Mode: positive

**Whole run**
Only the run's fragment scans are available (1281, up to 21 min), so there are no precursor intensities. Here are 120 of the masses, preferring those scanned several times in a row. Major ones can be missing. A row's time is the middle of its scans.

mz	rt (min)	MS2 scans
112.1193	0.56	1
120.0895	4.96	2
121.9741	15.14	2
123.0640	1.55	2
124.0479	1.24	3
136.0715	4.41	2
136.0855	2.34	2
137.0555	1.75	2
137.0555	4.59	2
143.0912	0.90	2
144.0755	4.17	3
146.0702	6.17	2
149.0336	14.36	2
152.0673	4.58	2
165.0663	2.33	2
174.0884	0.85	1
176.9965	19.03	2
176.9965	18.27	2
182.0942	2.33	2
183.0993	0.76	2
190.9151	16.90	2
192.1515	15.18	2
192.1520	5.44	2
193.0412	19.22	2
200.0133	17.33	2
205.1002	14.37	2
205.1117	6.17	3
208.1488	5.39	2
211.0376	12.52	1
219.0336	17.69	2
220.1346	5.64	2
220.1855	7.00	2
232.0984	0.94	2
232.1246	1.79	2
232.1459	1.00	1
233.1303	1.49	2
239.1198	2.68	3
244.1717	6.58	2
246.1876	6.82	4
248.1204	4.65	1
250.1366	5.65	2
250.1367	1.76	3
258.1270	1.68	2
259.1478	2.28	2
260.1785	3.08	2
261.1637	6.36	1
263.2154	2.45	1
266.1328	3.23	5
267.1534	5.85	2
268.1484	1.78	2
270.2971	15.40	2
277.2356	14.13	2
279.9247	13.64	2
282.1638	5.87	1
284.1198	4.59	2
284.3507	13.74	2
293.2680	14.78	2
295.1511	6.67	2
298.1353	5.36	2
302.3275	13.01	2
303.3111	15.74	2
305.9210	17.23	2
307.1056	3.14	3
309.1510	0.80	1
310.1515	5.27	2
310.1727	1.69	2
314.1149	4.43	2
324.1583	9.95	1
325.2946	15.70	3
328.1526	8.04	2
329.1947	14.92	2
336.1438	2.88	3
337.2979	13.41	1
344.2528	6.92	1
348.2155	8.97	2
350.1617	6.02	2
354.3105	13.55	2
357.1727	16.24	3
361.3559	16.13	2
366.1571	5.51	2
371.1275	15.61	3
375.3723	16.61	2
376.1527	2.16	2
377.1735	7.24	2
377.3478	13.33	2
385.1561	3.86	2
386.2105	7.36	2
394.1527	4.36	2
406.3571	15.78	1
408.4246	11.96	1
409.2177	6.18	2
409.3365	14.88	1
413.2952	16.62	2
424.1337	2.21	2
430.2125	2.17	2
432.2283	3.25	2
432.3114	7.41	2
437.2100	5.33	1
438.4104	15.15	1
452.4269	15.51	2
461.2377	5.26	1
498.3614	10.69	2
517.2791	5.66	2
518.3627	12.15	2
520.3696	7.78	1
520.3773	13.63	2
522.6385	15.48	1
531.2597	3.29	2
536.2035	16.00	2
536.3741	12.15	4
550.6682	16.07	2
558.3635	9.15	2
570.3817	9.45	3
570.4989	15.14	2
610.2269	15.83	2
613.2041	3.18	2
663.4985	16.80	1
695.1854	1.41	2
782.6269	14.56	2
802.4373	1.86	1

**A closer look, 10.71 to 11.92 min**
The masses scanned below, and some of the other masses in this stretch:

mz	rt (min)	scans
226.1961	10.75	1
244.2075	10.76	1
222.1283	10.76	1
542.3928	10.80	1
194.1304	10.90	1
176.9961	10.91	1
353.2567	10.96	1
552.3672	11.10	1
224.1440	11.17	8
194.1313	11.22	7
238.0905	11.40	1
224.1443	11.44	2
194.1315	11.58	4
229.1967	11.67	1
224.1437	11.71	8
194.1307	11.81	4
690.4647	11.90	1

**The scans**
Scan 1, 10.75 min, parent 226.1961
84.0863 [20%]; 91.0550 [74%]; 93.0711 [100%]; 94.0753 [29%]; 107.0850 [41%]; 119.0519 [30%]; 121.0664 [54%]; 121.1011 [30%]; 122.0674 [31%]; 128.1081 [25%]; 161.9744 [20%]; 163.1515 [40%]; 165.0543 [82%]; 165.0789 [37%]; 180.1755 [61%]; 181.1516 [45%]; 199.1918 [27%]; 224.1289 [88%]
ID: No confident formula. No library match.

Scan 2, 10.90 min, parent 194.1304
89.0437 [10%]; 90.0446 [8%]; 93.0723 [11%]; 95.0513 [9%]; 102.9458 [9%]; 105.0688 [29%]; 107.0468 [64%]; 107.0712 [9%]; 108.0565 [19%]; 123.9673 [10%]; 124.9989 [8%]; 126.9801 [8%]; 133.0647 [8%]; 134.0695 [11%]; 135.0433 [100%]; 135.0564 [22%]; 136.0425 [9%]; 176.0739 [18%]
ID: Composition C10H16N3O+; not identified further. A better scan would help confirm this.

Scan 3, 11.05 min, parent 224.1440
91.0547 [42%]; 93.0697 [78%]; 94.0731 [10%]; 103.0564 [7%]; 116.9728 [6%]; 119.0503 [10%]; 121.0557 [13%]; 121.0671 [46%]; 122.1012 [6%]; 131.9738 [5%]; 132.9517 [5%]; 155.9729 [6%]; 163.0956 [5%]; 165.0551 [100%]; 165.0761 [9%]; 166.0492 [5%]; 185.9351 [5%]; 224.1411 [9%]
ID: Ranked ion formulas (unconfirmed): C8H22N3O2S+, score 0.13. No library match.

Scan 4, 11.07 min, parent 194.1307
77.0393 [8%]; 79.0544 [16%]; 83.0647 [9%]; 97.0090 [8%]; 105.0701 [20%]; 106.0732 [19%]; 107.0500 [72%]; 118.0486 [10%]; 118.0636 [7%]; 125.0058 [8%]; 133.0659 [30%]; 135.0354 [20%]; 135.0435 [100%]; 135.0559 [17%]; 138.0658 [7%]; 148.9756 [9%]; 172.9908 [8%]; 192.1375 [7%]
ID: Best ion formula, uncertain: C10H16N3O+.
Peaks:
138.0658: C6H8N3O+ (C4H8 lost)
135.0559: C7H7N2O+ (C3H9N lost)
133.0659: C9H9O+ (CH7N3 lost)
118.0636: C8H8N+ (C2H8N2O lost)
107.0500: C7H7O+ (C3H9N3 lost)
105.0701: C8H9+ (C2H7N3O lost)
79.0544: C6H7+
77.0393: C6H5+

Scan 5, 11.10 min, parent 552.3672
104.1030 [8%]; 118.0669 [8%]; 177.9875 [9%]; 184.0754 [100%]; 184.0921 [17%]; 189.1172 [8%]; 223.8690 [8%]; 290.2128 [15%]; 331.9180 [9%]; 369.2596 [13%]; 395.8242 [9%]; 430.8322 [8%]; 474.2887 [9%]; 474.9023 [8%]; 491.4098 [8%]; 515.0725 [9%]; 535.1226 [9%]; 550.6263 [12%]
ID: Best ion formula, uncertain: C27H55NO8P+.
Peaks:
369.2596: C21H37O5+
290.2128: C18H28NO2+
118.0669: C8H8N+

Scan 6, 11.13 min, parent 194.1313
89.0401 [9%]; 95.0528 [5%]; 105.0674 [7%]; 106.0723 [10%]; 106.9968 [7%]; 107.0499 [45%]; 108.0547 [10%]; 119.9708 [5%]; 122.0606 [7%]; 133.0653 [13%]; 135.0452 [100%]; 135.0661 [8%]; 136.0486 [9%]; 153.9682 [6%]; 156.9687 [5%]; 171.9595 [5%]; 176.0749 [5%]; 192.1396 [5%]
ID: Composition C10H16N3O+; not identified further. A better scan would help confirm this. Some main peaks are unassigned, so the spectrum may be mixed.

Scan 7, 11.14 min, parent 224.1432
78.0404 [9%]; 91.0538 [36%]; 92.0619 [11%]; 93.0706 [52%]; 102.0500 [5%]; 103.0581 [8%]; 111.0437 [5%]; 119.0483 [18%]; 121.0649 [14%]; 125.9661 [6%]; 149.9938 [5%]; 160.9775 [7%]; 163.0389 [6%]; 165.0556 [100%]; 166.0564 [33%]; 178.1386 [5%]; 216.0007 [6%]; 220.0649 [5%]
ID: Fragments with one fitting formula: 93.0706 C7H9+. Ranked ion formulas (unconfirmed): C16H18N+, score 0.45. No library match.

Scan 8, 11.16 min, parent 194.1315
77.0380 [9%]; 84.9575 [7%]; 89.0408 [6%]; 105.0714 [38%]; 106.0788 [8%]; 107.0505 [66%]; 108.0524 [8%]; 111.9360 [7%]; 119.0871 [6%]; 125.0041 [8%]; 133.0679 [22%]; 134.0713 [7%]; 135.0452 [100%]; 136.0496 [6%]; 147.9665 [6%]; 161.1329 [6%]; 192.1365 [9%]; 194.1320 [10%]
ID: Best ion formula, uncertain: C10H16N3O+. A better scan would help confirm this.

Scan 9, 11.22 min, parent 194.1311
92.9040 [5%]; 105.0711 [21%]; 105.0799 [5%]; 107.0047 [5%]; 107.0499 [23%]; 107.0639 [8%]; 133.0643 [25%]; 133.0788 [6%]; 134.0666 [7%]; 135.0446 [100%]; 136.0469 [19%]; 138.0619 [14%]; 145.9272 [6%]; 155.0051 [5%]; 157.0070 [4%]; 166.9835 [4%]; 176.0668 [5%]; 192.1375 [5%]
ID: Composition C10H16N3O+; not identified further. A better scan would help confirm this. Some main peaks are unassigned, so the spectrum may be mixed.

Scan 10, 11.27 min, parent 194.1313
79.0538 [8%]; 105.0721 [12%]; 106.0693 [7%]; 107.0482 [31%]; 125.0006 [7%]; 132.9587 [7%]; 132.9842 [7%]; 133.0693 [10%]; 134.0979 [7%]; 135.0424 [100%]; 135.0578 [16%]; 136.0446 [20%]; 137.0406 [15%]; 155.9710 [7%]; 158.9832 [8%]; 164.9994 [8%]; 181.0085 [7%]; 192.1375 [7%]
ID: Composition C10H16N3O+; not identified further. A better scan would help confirm this.

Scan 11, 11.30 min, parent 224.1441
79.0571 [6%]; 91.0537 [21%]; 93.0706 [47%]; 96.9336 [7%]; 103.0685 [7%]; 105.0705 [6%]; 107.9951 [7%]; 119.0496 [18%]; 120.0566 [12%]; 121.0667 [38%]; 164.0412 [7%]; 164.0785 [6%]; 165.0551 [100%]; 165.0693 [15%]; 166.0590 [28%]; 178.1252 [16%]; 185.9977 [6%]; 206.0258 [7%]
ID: Mass differences fit C3H9N to 165.0693. Fragments with one fitting formula: 93.0706 C7H9+. Ranked ion formulas (unconfirmed): C8H22N3O2S+, score 0.12. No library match.

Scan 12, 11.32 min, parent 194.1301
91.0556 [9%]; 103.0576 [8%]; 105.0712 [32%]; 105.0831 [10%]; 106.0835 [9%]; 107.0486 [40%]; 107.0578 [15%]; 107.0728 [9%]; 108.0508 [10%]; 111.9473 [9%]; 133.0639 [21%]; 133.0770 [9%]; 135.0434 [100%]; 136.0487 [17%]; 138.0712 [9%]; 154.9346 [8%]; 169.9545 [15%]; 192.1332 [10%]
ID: Best ion formula, uncertain: C10H16N3O+. A better scan would help confirm this.

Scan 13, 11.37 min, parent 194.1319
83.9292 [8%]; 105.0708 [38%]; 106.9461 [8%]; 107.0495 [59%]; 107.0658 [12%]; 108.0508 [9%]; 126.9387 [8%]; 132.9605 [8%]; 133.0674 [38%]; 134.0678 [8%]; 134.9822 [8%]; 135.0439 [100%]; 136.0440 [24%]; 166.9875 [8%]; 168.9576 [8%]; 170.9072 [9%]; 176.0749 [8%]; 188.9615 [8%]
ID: Best ion formula, uncertain: C10H16N3O+. A better scan would help confirm this.

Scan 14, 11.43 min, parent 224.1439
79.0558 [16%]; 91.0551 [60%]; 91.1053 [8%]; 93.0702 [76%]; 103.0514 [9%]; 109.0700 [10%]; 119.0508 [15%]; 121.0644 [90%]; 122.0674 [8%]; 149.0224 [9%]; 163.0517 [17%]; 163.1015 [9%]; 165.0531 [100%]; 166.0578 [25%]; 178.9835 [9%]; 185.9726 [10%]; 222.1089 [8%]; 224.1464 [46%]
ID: Fragments with one fitting formula: 79.0558 C6H7+. No confident formula. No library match.

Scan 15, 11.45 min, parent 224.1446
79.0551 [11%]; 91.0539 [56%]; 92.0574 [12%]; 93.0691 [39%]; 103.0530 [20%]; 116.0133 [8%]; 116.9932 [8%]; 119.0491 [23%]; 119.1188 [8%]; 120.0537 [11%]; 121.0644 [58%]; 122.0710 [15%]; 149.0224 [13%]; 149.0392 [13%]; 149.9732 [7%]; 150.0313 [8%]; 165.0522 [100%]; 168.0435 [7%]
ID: Fragments with one fitting formula: 119.1188 C5H15N2O+, 79.0551 C6H7+. No confident formula. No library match.

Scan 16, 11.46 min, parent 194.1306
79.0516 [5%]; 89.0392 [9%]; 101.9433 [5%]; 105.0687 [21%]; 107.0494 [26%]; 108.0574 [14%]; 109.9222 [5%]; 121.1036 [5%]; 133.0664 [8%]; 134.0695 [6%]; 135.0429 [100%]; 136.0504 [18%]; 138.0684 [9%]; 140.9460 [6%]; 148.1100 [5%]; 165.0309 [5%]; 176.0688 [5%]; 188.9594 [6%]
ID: Composition C10H16N3O+; not identified further. A better scan would help confirm this.

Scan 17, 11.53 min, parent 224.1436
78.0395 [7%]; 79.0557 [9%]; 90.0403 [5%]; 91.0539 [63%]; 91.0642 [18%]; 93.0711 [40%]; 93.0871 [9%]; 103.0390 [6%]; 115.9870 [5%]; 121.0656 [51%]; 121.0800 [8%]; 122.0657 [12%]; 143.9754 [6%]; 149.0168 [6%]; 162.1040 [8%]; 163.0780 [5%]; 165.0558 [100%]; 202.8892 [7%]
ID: Fragments with one fitting formula: 93.0711 C7H9+, 79.0557 C6H7+. Ranked ion formulas (unconfirmed): C8H22N3O2S+, score 0.14. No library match.

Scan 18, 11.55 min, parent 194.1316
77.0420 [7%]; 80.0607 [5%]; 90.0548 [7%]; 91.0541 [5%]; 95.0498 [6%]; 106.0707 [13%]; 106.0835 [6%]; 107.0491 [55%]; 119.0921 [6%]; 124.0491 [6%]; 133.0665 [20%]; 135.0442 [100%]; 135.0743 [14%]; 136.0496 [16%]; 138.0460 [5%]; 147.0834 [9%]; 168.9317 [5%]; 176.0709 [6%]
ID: Composition C10H16N3O+; not identified further. A better scan would help confirm this.

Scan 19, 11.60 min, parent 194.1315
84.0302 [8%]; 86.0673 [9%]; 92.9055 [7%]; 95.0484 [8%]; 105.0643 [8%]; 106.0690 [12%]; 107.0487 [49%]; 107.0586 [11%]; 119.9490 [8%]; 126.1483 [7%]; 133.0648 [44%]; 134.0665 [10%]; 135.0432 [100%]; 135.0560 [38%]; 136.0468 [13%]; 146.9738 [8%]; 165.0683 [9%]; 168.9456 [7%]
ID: Composition C10H16N3O+; not identified further. A better scan would help confirm this.

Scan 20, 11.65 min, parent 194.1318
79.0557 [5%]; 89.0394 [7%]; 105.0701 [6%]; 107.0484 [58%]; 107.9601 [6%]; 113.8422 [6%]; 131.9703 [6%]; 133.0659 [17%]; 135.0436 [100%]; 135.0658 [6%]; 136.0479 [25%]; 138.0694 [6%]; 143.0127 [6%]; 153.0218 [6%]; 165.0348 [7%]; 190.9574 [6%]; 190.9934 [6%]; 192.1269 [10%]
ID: Composition C10H16N3O+; not identified further. A better scan would help confirm this.

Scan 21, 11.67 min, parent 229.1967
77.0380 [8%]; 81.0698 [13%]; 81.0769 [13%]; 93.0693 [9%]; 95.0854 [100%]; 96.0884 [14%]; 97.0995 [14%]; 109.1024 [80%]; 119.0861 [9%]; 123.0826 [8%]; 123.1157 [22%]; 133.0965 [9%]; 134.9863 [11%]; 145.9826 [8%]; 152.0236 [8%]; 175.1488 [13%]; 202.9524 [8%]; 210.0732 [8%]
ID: Best ion formula, uncertain: C17H25+. The call may need more than this one scan.
Peaks:
175.1488: C13H19+ (C4H6 lost)
123.1157: C9H15+
119.0861: C9H11+
109.1024: C8H13+
97.0995: C7H13+
95.0854: C7H11+
93.0693: C7H9+
81.0698: C6H9+
77.0380: C6H5+

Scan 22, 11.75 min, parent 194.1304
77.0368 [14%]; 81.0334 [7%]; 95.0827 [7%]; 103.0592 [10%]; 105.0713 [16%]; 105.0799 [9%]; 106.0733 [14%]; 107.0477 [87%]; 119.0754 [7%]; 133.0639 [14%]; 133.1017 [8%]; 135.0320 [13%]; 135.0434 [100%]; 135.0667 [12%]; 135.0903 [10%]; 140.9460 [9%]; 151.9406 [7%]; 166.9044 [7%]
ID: Best ion formula, uncertain: C10H16N3O+.
Peaks:
135.0903: C8H11N2+ (C2H5NO lost)
133.0639: C9H9O+ (CH7N3 lost)
105.0713: C8H9+ (C2H7N3O lost)
81.0334: C5H5O+
77.0368: C6H5+

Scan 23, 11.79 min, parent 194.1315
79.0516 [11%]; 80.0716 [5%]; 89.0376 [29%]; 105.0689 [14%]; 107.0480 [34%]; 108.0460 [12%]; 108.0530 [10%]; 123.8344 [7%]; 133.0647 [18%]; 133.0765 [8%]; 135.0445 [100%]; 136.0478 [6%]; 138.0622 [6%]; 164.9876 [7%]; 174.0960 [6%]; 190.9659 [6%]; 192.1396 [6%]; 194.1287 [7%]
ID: Best ion formula, uncertain: C10H16N3O+. The call may need more than this one scan.

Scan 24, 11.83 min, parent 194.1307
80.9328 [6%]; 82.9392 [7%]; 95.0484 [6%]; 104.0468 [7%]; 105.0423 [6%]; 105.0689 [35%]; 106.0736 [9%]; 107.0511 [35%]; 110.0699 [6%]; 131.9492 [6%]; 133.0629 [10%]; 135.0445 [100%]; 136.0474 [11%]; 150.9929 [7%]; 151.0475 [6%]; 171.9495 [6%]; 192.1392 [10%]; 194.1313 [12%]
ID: Best ion formula, uncertain: C10H16N3O+. The call may need more than this one scan. Some main peaks are unassigned, so the spectrum may be mixed.

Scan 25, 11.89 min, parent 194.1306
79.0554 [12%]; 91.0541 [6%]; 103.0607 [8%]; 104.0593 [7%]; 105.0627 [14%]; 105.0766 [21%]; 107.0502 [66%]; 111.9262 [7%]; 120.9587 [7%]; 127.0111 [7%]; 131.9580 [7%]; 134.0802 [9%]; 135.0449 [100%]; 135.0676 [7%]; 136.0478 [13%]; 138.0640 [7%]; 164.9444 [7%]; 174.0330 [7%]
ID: Best ion formula, uncertain: C10H16N3O+. A better scan would help confirm this. Some main peaks are unassigned, so the spectrum may be mixed.

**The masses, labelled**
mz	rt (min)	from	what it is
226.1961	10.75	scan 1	no label
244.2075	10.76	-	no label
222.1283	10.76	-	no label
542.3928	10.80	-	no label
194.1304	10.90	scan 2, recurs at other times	probably C10H16N3O+ (perhaps background, or a peak's tail)
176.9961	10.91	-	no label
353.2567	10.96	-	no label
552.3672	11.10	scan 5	tentatively C27H55NO8P+
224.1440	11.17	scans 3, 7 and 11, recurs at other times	no label (perhaps background, or a peak's tail)
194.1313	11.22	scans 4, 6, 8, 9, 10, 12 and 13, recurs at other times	tentatively C10H16N3O+ (perhaps background, or a peak's tail)
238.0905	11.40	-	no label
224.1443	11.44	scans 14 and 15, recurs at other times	no label (perhaps background, or a peak's tail)
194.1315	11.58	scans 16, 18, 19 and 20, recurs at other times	probably C10H16N3O+ (perhaps background, or a peak's tail)
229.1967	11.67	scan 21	tentatively C17H25+
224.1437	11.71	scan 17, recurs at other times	no label (perhaps background, or a peak's tail)
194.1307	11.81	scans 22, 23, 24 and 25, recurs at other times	tentatively C10H16N3O+ (perhaps background, or a peak's tail)
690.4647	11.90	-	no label